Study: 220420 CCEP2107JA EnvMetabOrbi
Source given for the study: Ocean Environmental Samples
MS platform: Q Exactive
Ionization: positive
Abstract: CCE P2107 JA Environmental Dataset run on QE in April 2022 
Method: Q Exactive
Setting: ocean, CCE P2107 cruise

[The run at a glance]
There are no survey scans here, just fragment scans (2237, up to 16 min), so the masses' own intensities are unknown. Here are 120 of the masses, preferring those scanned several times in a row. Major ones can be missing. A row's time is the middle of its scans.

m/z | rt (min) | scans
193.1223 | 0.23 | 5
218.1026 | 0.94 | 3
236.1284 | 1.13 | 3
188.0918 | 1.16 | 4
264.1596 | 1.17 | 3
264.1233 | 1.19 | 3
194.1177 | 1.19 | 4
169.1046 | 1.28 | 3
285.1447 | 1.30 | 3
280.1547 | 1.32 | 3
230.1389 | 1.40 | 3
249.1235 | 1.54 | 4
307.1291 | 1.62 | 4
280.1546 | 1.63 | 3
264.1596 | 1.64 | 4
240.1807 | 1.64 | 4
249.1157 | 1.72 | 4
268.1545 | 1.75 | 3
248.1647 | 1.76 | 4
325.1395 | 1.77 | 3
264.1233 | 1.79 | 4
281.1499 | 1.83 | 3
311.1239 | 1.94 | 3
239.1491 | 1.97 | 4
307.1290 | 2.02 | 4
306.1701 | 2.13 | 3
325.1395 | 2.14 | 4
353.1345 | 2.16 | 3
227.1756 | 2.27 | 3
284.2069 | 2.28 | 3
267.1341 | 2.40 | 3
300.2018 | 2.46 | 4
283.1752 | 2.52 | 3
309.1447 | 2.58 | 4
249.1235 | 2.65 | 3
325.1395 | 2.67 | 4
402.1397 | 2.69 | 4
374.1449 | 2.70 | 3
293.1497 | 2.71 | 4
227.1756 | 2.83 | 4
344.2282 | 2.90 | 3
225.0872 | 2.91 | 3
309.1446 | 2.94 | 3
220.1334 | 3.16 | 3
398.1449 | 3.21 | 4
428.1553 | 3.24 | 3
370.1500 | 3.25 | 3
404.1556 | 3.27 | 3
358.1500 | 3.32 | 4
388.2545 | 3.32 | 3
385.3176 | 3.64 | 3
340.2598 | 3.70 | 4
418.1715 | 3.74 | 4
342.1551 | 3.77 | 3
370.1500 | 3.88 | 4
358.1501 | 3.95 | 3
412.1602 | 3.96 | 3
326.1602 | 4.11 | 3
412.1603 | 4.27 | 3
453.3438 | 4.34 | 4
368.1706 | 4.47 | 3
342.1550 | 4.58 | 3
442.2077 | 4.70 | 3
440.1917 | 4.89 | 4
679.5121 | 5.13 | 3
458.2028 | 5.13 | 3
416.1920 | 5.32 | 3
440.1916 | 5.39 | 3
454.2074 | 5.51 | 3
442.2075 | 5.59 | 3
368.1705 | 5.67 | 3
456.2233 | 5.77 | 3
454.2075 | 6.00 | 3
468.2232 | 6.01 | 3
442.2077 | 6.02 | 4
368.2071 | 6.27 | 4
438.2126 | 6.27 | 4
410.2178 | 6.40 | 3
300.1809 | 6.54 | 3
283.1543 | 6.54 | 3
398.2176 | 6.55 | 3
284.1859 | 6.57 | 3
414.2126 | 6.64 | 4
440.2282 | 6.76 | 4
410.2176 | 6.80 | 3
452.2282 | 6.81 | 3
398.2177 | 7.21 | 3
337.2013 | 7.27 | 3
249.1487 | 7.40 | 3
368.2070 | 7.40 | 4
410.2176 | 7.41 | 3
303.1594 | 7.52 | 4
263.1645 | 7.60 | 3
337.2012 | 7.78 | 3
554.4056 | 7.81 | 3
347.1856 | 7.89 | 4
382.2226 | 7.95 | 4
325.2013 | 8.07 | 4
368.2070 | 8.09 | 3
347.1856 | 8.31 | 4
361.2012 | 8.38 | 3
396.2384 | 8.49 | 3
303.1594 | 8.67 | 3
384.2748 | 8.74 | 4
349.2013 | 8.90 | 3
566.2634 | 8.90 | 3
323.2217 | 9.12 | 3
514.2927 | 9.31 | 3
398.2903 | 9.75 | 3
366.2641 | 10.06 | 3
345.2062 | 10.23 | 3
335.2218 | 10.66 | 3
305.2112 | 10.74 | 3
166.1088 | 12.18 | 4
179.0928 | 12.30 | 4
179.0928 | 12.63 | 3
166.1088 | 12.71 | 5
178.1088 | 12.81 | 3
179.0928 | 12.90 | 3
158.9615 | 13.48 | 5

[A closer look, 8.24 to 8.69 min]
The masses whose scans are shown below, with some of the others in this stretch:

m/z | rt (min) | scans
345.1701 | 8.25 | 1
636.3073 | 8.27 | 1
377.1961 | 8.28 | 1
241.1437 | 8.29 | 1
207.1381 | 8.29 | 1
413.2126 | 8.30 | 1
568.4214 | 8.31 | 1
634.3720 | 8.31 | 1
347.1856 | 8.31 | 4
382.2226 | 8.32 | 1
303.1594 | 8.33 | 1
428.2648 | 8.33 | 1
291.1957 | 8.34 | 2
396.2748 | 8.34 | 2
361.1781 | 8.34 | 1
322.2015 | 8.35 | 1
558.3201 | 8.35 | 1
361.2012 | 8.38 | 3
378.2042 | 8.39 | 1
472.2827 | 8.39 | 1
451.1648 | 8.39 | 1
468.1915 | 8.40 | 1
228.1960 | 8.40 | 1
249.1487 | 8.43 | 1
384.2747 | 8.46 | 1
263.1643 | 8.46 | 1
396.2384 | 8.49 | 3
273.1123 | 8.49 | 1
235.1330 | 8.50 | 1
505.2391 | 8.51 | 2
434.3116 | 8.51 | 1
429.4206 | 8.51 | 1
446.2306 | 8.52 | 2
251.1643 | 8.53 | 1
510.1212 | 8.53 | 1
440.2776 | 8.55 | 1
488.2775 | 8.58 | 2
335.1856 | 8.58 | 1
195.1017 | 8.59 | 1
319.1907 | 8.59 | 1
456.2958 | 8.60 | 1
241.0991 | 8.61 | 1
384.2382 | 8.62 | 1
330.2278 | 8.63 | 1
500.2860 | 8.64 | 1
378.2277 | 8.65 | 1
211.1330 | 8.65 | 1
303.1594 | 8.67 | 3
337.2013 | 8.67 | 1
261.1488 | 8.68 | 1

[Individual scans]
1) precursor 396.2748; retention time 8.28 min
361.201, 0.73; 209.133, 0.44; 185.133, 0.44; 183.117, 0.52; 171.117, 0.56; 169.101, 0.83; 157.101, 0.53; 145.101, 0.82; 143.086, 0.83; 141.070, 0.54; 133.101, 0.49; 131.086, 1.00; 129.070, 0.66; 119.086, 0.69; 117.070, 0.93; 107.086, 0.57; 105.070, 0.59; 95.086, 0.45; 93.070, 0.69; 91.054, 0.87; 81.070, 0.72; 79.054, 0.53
Likely formula C22H34O5 ([M+NH4]+, ion C22H38NO5+).
Peak formulas, by exact mass: 209.133 = C16H17+; 185.133 = C14H17+; 183.117 = C14H15+; 171.117 = C13H15+; 169.101 = C13H13+; 157.101 = C12H13+; 143.086 = C11H11+; 141.070 = C11H9+; 131.086 = C10H11+; 129.070 = C10H9+; 119.086 = C9H11+; 117.070 = C9H9+; 107.086 = C8H11+; 105.070 = C8H9+; 95.086 = C7H11+; 93.070 = C7H9+; 91.054 = C7H7+; 81.070 = C6H9+; 79.054 = C6H7+

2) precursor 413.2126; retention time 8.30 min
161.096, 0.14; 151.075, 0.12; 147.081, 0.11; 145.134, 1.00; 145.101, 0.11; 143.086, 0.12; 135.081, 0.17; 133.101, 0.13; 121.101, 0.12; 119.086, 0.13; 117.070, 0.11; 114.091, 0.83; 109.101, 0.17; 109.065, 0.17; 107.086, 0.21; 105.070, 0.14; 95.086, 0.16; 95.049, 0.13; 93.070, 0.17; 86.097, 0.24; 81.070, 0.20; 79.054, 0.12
Low-mass fragments fit 145.134 C7H17N2O+, 143.086 C11H11+, 119.086 C9H11+, 117.070 C9H9+, 114.091 C6H12NO+, 109.101 C8H13+, 109.065 C7H9O+, 107.086 C8H11+, 105.070 C8H9+, 95.086 C7H11+, 95.049 C6H7O+, 93.070 C7H9+, 86.097 C5H12N+, 81.070 C6H9+, 79.054 C6H7+. Candidate ion formulas, none certain: C16H33N2O10+, score 0.20. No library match.

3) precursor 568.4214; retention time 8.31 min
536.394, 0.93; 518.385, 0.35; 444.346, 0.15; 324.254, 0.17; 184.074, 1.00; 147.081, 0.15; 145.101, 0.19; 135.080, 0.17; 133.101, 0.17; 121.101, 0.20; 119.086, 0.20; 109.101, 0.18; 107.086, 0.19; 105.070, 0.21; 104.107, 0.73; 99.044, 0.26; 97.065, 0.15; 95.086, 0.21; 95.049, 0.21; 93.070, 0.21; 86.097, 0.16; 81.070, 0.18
Low-mass fragments fit 119.086 C9H11+, 109.101 C8H13+, 107.086 C8H11+, 105.070 C8H9+, 104.107 C5H14NO+, 99.044 C5H7O2+, 97.065 C6H9O+, 95.086 C7H11+, 95.049 C6H7O+, 93.070 C7H9+, 86.097 C5H12N+, 81.070 C6H9+. No formula scored well. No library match.

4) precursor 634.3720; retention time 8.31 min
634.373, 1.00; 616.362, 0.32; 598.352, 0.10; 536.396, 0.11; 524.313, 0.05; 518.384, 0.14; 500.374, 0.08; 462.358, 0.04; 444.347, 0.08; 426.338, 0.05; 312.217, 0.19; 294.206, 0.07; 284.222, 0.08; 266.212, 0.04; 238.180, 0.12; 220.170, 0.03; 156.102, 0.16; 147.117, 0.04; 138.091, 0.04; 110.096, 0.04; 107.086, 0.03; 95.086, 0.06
Losses from the precursor: H2O to 616.362, 2 H2O to 598.352. Candidate ion formulas, none certain: C36H53NNaO7+, score 0.52; C33H57KNO8+, score 0.45. If right, neutral C36H53NO7, [M+Na]+. Under C36H53NNaO7+: fragment formulas: 616.362 C36H51NNaO6+, 500.374 C31H50NO4+, 462.358 C28H48NO4+, 426.338 C28H44NO2+, 312.217 C17H30NO4+, 294.206 C17H28NO3+, 284.222 C16H30NO3+, 266.212 C16H28NO2+, 238.180 C14H24NO2+, 220.170 C14H22NO+, 156.102 C8H14NO2+, 147.117 C11H15+, 138.091 C8H12NO+, 110.096 C7H12N+, 107.086 C8H11+, 95.086 C7H11+. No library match.

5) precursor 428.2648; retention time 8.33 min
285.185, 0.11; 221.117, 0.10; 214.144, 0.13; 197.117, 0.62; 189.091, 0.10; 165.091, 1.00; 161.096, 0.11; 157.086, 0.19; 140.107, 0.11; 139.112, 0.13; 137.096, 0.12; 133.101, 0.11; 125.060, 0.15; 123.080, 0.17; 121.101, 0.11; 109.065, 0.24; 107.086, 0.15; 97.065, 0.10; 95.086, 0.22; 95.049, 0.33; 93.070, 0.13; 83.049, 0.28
Likely formula C22H37NO7 ([M+H]+, ion C22H38NO7+).
Peak formulas, by exact mass: 285.185 = C19H25O2+; 221.117 = C13H17O3+; 214.144 = C11H20NO3+; 197.117 = C11H17O3+; 189.091 = C12H13O2+; 165.091 = C10H13O2+; 161.096 = C11H13O+; 157.086 = C8H13O3+; 140.107 = C8H14NO+; 139.112 = C9H15O+; 137.096 = C9H13O+; 125.060 = C7H9O2+; 123.080 = C8H11O+; 109.065 = C7H9O+; 107.086 = C8H11+; 97.065 = C6H9O+; 95.086 = C7H11+; 95.049 = C6H7O+; 93.070 = C7H9+; 83.049 = C5H7O+

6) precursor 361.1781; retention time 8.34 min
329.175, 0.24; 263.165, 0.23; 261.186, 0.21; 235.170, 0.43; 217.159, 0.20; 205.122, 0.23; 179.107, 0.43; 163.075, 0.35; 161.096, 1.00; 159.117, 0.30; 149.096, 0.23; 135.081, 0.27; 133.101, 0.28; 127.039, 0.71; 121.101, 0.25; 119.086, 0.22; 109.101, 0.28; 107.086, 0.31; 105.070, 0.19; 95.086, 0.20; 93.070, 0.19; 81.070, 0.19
Tentative composition C18H30ClO5+. This ion alone may not settle the call.
Peak formulas, by exact mass: 263.165 = C16H23O3+; 261.186 = C17H25O2+; 235.170 = C15H23O2+ (C3H7ClO3 lost); 217.159 = C15H21O+; 179.107 = C11H15O2+ (C7H15ClO3 lost); 163.075 = C10H11O2+; 161.096 = C11H13O+; 159.117 = C12H15+; 149.096 = C10H13O+; 127.039 = C6H7O3+; 119.086 = C9H11+; 109.101 = C8H13+; 107.086 = C8H11+; 105.070 = C8H9+; 95.086 = C7H11+; 93.070 = C7H9+; 81.070 = C6H9+

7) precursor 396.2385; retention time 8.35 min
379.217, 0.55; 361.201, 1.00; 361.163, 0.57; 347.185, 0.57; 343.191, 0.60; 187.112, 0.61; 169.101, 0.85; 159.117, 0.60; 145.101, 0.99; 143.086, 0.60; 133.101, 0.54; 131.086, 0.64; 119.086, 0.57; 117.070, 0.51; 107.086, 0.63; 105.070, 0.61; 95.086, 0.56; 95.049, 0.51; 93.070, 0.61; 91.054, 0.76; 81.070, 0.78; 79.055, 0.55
Likely formula C21H30O6 ([M+NH4]+, ion C21H34NO6+).
Peak formulas, by exact mass: 361.201 = C21H29O5+ (H2O + NH3 lost); 347.185 = C20H27O5+; 343.191 = C21H27O4+ (2 H2O + NH3 lost); 187.112 = C13H15O+; 169.101 = C13H13+; 159.117 = C12H15+; 143.086 = C11H11+; 131.086 = C10H11+; 119.086 = C9H11+; 117.070 = C9H9+; 107.086 = C8H11+; 105.070 = C8H9+; 95.086 = C7H11+; 95.049 = C6H7O+; 93.070 = C7H9+; 91.054 = C7H7+; 81.070 = C6H9+; 79.055 = C6H7+

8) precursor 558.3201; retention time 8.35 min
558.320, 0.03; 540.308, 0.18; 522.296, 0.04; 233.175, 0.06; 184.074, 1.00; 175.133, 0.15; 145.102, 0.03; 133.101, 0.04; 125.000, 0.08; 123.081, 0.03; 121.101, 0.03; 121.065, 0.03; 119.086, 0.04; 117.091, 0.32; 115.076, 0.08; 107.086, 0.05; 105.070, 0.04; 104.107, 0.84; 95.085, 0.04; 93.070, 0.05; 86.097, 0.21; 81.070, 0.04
Tentatively the lipid LPC 20:5;O (C28H48NO8P, [M+H]+).
Peak formulas, by exact mass: 558.320 = precursor; 540.308 = C28H47NO7P+ (H2O lost); 233.175 = C12H25O4+; 184.074 = C5H15NO4P+; 175.133 = C9H19O3+; 125.000 = C2H6O4P+; 117.091 = C6H13O2+; 115.076 = C6H11O2+; 107.086 = C8H11+; 105.070 = C8H9+; 104.107 = C5H14NO+; 95.085 = C7H11+; 93.070 = C7H9+; 86.097 = C5H12N+; 81.070 = C6H9+

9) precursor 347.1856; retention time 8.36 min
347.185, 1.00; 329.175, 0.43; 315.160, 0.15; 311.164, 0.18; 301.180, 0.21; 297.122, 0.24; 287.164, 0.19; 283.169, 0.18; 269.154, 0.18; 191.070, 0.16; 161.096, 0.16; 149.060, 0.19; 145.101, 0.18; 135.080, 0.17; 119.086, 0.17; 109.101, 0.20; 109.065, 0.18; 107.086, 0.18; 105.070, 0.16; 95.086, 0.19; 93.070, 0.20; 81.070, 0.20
Composition C20H27O5+; not identified further.
Peak formulas, by exact mass: 347.185 = precursor; 329.175 = C20H25O4+ (H2O lost); 315.160 = C19H23O4+ (CH4O lost); 311.164 = C20H23O3+ (2 H2O lost); 301.180 = C19H25O3+ (CH2O2 lost); 287.164 = C18H23O3+ (C2H4O2 lost); 283.169 = C19H23O2+ (CH2O2 + H2O lost); 269.154 = C18H21O2+ (C2H6O3 lost); 191.070 = C11H11O3+ (C9H16O2 lost); 161.096 = C11H13O+ (C9H14O4 lost); 149.060 = C9H9O2+ (C11H18O3 lost); 119.086 = C9H11+; 109.101 = C8H13+; 109.065 = C7H9O+; 107.086 = C8H11+; 105.070 = C8H9+; 95.086 = C7H11+; 93.070 = C7H9+; 81.070 = C6H9+

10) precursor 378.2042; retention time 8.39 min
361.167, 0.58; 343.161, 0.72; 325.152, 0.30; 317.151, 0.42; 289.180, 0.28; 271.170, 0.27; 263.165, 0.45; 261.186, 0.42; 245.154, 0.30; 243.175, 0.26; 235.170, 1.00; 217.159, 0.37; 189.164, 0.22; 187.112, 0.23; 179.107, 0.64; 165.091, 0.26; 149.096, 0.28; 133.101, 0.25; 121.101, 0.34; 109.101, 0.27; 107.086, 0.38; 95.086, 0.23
Tentative composition C18H33ClNO5+.
Peak formulas, by exact mass: 263.165 = C16H23O3+; 261.186 = C17H25O2+; 245.154 = C16H21O2+; 243.175 = C17H23O+; 235.170 = C15H23O2+; 217.159 = C15H21O+; 189.164 = C14H21+; 187.112 = C13H15O+; 179.107 = C11H15O2+; 165.091 = C10H13O2+; 149.096 = C10H13O+; 109.101 = C8H13+; 107.086 = C8H11+; 95.086 = C7H11+

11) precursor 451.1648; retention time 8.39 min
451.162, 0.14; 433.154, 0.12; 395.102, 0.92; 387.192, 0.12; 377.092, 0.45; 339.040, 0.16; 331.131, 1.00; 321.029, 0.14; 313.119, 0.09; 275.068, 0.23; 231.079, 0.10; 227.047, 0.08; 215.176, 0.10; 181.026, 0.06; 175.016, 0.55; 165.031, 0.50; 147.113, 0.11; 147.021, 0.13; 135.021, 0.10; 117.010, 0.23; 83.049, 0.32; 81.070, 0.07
Tentative composition C19H33O8P2+.
Peak formulas, by exact mass: 451.162 = precursor; 433.154 = C19H31O7P2+ (H2O lost); 395.102 = C15H25O8P2+ (C4H8 lost); 377.092 = C15H23O7P2+ (C4H10O lost); 339.040 = C11H17O8P2+ (C8H16 lost); 321.029 = C11H15O7P2+ (C8H18O lost); 313.119 = C15H22O5P+ (C4H11O3P lost); 231.079 = C10H16O4P+; 227.047 = C10H12O4P+; 181.026 = C5H10O5P+; 175.016 = C6H8O4P+; 165.031 = C5H10O4P+; 147.021 = C5H8O3P+; 135.021 = C4H8O3P+; 83.049 = C5H7O+; 81.070 = C6H9+

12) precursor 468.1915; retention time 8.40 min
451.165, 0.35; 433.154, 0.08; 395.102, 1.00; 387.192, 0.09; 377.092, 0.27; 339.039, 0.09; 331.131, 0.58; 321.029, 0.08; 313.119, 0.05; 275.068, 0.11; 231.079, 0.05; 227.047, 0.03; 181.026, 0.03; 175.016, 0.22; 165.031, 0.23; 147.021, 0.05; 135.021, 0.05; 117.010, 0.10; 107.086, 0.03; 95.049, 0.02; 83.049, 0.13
Losses from the precursor: NH3 to 451.165. Low-mass fragments fit 83.049 C5H7O+. No formula scored well. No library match.

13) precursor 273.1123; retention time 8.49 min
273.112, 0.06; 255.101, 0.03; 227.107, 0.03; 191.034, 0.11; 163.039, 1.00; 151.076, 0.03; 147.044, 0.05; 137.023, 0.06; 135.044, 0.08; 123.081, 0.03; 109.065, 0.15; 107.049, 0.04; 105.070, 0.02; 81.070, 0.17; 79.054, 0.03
Composition C16H17O4+; not identified further.
Peak formulas, by exact mass: 273.112 = precursor; 191.034 = C10H7O4+ (C6H10 lost); 163.039 = C9H7O3+ (C7H10O lost); 147.044 = C9H7O2+ (C7H10O2 lost); 137.023 = C7H5O3+ (C9H12O lost); 135.044 = C8H7O2+ (C8H10O2 lost); 109.065 = C7H9O+ (C9H8O3 lost); 107.049 = C7H7O+ (C9H10O3 lost); 81.070 = C6H9+ (C10H8O4 lost)

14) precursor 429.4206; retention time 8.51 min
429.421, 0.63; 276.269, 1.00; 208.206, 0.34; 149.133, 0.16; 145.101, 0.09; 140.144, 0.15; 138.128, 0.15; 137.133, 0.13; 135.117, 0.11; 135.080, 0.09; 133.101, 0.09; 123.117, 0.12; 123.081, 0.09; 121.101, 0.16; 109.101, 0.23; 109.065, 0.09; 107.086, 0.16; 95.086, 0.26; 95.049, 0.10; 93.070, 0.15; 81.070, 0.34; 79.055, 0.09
Likely formula C29H52N2 ([M+H]+, ion C29H53N2+).
Peak formulas, by exact mass: 429.421 = precursor; 276.269 = C19H34N+ (C10H19N lost); 208.206 = C14H26N+; 149.133 = C11H17+; 140.144 = C9H18N+; 138.128 = C9H16N+; 137.133 = C10H17+; 135.117 = C10H15+; 123.117 = C9H15+; 109.101 = C8H13+; 107.086 = C8H11+; 95.086 = C7H11+; 93.070 = C7H9+; 81.070 = C6H9+; 79.055 = C6H7+
Chance of each structure for C29H52N2 [M+H]+: 0.19 CC(C)=CCNCCCCN(CC=C(C)C)CC1C(C)=CCC2C(C)(C)CCCC12C; 0.10 CC(C)=CCCC(C)=CCCC(C)=CCNCCCCNCC=C(C)CCC=C(C)C (in silico); 0.71 none of these

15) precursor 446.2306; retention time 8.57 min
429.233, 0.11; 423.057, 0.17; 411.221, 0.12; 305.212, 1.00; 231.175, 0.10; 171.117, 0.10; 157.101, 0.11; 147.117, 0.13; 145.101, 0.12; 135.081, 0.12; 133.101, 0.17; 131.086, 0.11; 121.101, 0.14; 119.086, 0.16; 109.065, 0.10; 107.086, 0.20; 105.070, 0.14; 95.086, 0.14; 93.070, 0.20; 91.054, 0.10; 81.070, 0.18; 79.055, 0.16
[M+H]+ of LPE 16:4, C21H36NO7P (rule-based lipid annotation).
Peak formulas, by exact mass: 305.212 = C19H29O3+ (C2H8NO4P lost); 231.175 = C16H23O+; 171.117 = C13H15+; 157.101 = C12H13+; 147.117 = C11H15+; 131.086 = C10H11+; 119.086 = C9H11+; 109.065 = C7H9O+; 107.086 = C8H11+; 105.070 = C8H9+; 95.086 = C7H11+; 93.070 = C7H9+; 91.054 = C7H7+; 81.070 = C6H9+; 79.055 = C6H7+

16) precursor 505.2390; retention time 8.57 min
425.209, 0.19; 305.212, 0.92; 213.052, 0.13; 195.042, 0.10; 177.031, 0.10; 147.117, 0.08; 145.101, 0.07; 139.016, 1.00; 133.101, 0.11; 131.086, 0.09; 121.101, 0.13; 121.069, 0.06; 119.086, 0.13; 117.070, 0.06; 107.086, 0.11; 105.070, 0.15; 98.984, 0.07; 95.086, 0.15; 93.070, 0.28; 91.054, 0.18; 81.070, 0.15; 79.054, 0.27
Low-mass fragments fit 147.117 C11H15+, 131.086 C10H11+, 119.086 C9H11+, 117.070 C9H9+, 107.086 C8H11+, 105.070 C8H9+, 95.086 C7H11+, 93.070 C7H9+, 91.054 C7H7+, 81.070 C6H9+, 79.054 C6H7+. No formula scored well. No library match.

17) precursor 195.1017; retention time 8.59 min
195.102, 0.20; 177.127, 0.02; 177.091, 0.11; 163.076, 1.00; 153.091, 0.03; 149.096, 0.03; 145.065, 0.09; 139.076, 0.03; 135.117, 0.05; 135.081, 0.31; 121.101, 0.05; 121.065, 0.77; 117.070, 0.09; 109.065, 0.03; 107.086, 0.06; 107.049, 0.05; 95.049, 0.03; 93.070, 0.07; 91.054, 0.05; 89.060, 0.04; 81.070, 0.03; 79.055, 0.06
Composition C11H15O3+; not identified further.
Peak formulas, by exact mass: 195.102 = precursor; 177.091 = C11H13O2+ (H2O lost); 163.076 = C10H11O2+ (CH4O lost); 145.065 = C10H9O+; 121.065 = C8H9O+ (C3H6O2 lost); 117.070 = C9H9+ (C2H6O3 lost); 107.086 = C8H11+ (C3H4O3 lost); 107.049 = C7H7O+ (C4H8O2 lost); 93.070 = C7H9+ (C4H6O3 lost); 91.054 = C7H7+ (C4H8O3 lost); 79.055 = C6H7+ (C5H8O3 lost)

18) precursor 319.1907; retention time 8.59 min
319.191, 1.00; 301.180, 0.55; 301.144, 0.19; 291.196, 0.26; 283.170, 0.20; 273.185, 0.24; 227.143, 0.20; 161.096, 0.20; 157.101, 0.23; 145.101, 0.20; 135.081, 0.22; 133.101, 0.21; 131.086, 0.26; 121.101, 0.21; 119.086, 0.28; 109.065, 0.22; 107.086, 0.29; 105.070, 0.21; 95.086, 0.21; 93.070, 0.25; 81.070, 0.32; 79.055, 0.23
Composition C19H27O4+; not identified further.
Peak formulas, by exact mass: 319.191 = precursor; 301.180 = C19H25O3+ (H2O lost); 291.196 = C18H27O3+ (CO lost); 283.170 = C19H23O2+ (2 H2O lost); 273.185 = C18H25O2+ (CH2O2 lost); 227.143 = C16H19O+ (C3H8O3 lost); 161.096 = C11H13O+ (C8H14O3 lost); 157.101 = C12H13+ (C7H14O4 lost); 131.086 = C10H11+ (C9H16O4 lost); 119.086 = C9H11+; 109.065 = C7H9O+; 107.086 = C8H11+; 105.070 = C8H9+; 95.086 = C7H11+; 93.070 = C7H9+; 81.070 = C6H9+; 79.055 = C6H7+

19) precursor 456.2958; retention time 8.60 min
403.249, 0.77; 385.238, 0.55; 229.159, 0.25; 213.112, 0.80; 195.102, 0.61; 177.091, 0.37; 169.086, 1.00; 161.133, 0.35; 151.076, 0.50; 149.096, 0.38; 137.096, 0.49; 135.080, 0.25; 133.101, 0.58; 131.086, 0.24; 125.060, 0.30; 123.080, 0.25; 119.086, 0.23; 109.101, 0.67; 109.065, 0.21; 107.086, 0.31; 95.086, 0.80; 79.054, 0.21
Likely formula C24H38O7 ([M+NH4]+, ion C24H42NO7+).
Peak formulas, by exact mass: 403.249 = C24H35O5+ (2 H2O + NH3 lost); 385.238 = C24H33O4+; 229.159 = C16H21O+; 213.112 = C11H17O4+; 195.102 = C11H15O3+; 177.091 = C11H13O2+; 169.086 = C9H13O3+; 161.133 = C12H17+; 151.076 = C9H11O2+; 149.096 = C10H13O+; 137.096 = C9H13O+; 131.086 = C10H11+; 125.060 = C7H9O2+; 123.080 = C8H11O+; 119.086 = C9H11+; 109.101 = C8H13+; 109.065 = C7H9O+; 107.086 = C8H11+; 95.086 = C7H11+; 79.054 = C6H7+

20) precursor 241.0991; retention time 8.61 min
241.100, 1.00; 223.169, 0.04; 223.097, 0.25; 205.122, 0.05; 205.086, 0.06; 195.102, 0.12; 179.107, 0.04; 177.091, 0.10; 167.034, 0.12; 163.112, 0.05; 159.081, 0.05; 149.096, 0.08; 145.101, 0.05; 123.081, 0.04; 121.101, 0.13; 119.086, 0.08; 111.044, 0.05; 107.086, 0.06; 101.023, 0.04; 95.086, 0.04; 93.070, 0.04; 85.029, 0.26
Losses from the precursor: HCl to 205.122. Low-mass fragments fit 163.112 C11H15O+, 149.096 C10H13O+, 123.081 C8H11O+, 119.086 C9H11+, 111.044 C6H7O2+, 107.086 C8H11+, 95.086 C7H11+, 93.070 C7H9+, 85.029 C4H5O2+. No formula scored well. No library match.

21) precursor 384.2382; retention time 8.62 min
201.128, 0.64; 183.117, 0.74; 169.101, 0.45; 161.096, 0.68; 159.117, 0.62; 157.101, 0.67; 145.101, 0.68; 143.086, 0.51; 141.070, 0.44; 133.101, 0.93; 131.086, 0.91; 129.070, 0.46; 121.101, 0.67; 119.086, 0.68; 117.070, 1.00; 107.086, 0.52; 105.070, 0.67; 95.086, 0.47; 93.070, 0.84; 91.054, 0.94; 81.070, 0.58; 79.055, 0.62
Likely formula C20H30O6 ([M+NH4]+, ion C20H34NO6+).
Peak formulas, by exact mass: 201.128 = C14H17O+; 183.117 = C14H15+; 169.101 = C13H13+; 161.096 = C11H13O+; 159.117 = C12H15+; 157.101 = C12H13+; 143.086 = C11H11+; 141.070 = C11H9+; 131.086 = C10H11+; 129.070 = C10H9+; 119.086 = C9H11+; 117.070 = C9H9+; 107.086 = C8H11+; 105.070 = C8H9+; 95.086 = C7H11+; 93.070 = C7H9+; 91.054 = C7H7+; 81.070 = C6H9+; 79.055 = C6H7+

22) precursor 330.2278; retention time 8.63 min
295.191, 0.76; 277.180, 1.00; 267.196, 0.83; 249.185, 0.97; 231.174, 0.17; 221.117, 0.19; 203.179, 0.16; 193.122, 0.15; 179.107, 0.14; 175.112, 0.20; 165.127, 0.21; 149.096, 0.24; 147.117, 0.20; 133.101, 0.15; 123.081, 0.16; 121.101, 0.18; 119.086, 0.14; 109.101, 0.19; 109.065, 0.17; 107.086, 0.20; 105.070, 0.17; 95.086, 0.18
Likely formula C17H28O5 ([M+NH4]+, ion C17H32NO5+).
Peak formulas, by exact mass: 295.191 = C17H27O4+ (H2O + NH3 lost); 277.180 = C17H25O3+ (2 H2O + NH3 lost); 267.196 = C16H27O3+ (CH5NO2 lost); 249.185 = C16H25O2+; 231.174 = C16H23O+; 203.179 = C15H23+; 179.107 = C11H15O2+; 175.112 = C12H15O+; 165.127 = C11H17O+ (C6H15NO4 lost); 149.096 = C10H13O+; 147.117 = C11H15+; 123.081 = C8H11O+; 119.086 = C9H11+; 109.101 = C8H13+; 109.065 = C7H9O+; 107.086 = C8H11+; 105.070 = C8H9+; 95.086 = C7H11+

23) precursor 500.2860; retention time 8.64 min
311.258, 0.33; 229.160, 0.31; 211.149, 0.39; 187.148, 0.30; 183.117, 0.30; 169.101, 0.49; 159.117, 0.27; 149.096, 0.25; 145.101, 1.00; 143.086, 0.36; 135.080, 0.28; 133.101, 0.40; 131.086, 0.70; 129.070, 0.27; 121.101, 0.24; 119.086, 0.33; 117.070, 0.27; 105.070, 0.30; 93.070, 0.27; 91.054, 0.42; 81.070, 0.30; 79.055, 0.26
Composition C25H42NO9+; not identified further.
Peak formulas, by exact mass: 311.258 = C19H35O3+ (C6H7NO6 lost); 229.160 = C16H21O+; 211.149 = C16H19+; 187.148 = C14H19+; 183.117 = C14H15+; 169.101 = C13H13+; 159.117 = C12H15+; 149.096 = C10H13O+; 143.086 = C11H11+; 131.086 = C10H11+; 129.070 = C10H9+; 119.086 = C9H11+; 117.070 = C9H9+; 105.070 = C8H9+; 93.070 = C7H9+; 91.054 = C7H7+; 81.070 = C6H9+; 79.055 = C6H7+

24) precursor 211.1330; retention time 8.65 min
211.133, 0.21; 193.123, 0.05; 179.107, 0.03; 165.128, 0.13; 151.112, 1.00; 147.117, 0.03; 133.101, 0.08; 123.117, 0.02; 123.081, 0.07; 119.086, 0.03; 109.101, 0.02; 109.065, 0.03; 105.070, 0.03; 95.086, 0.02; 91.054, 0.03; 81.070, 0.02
Likely formula C12H18O3 ([M+H]+, ion C12H19O3+).
Peak formulas, by exact mass: 211.133 = precursor; 193.123 = C12H17O2+ (H2O lost); 165.128 = C11H17O+ (CH2O2 lost); 151.112 = C10H15O+ (C2H4O2 lost); 123.081 = C8H11O+ (C4H8O2 lost)
Chance of each structure for C12H18O3 [M+H]+: 0.21 Jasmonic acid, CCC=CCC1C(=O)CCC1CC(=O)O; 0.09 CCCc1oc(CCC(=O)O)c(C)c1C (in silico); 0.70 none of these

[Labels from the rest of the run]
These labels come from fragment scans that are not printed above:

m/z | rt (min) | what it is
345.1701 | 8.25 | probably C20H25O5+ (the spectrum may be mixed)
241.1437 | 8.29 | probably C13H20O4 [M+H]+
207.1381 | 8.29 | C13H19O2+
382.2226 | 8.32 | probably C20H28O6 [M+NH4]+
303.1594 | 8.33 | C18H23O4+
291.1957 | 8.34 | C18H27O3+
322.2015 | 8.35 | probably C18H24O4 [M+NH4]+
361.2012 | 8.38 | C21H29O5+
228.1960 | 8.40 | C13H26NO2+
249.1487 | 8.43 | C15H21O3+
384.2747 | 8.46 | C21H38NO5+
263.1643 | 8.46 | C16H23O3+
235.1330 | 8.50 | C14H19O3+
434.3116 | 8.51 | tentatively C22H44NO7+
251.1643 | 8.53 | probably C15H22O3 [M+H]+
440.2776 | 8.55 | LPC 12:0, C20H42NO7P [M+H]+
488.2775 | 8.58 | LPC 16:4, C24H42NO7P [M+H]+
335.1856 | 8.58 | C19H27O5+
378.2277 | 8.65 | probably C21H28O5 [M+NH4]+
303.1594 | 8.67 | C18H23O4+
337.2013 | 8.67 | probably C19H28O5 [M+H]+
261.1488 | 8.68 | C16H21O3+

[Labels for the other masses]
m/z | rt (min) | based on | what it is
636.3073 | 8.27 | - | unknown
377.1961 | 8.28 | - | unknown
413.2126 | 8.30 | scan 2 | unknown
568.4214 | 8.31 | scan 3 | unknown
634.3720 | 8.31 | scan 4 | unknown
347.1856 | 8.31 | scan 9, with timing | probably [M+H-H2O]+ of the molecule that gives 382.2226 (C20H28O6)
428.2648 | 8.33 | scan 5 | probably C22H37NO7 [M+H]+
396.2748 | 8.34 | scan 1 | probably C22H34O5 [M+NH4]+
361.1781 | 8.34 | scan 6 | tentatively C18H30ClO5+
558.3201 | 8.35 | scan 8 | tentatively LPC 20:5;O, C28H48NO8P [M+H]+
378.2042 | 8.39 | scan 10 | tentatively C18H33ClNO5+
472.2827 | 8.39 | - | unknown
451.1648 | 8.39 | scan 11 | tentatively C19H33O8P2+
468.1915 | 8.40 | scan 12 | unknown
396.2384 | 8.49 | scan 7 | probably C21H30O6 [M+NH4]+
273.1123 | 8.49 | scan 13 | C16H17O4+
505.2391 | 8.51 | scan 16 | unknown
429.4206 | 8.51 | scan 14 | probably C29H52N2 [M+H]+
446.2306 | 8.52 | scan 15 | LPE 16:4, C21H36NO7P [M+H]+
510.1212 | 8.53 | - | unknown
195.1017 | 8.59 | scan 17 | C11H15O3+
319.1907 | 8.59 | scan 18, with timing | probably [M+H-H2O]+ of the molecule that gives 337.2013 (C19H28O5)
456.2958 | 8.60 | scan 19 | probably C24H38O7 [M+NH4]+
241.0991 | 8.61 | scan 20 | unknown
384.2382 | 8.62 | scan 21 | probably C20H30O6 [M+NH4]+
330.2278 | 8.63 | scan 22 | probably C17H28O5 [M+NH4]+
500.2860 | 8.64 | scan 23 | C25H42NO9+
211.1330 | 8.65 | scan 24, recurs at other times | probably C12H18O3 [M+H]+ (perhaps background, or a peak's tail)

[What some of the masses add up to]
- At 8.32 min, 2 masses probably come from one molecule, C20H28O6: 382.2226 [M+NH4]+ and 347.1856 [M+H-H2O]+.
- At 8.67 min, 2 masses probably come from one molecule, C19H28O5: 337.2013 [M+H]+ and 319.1907 [M+H-H2O]+.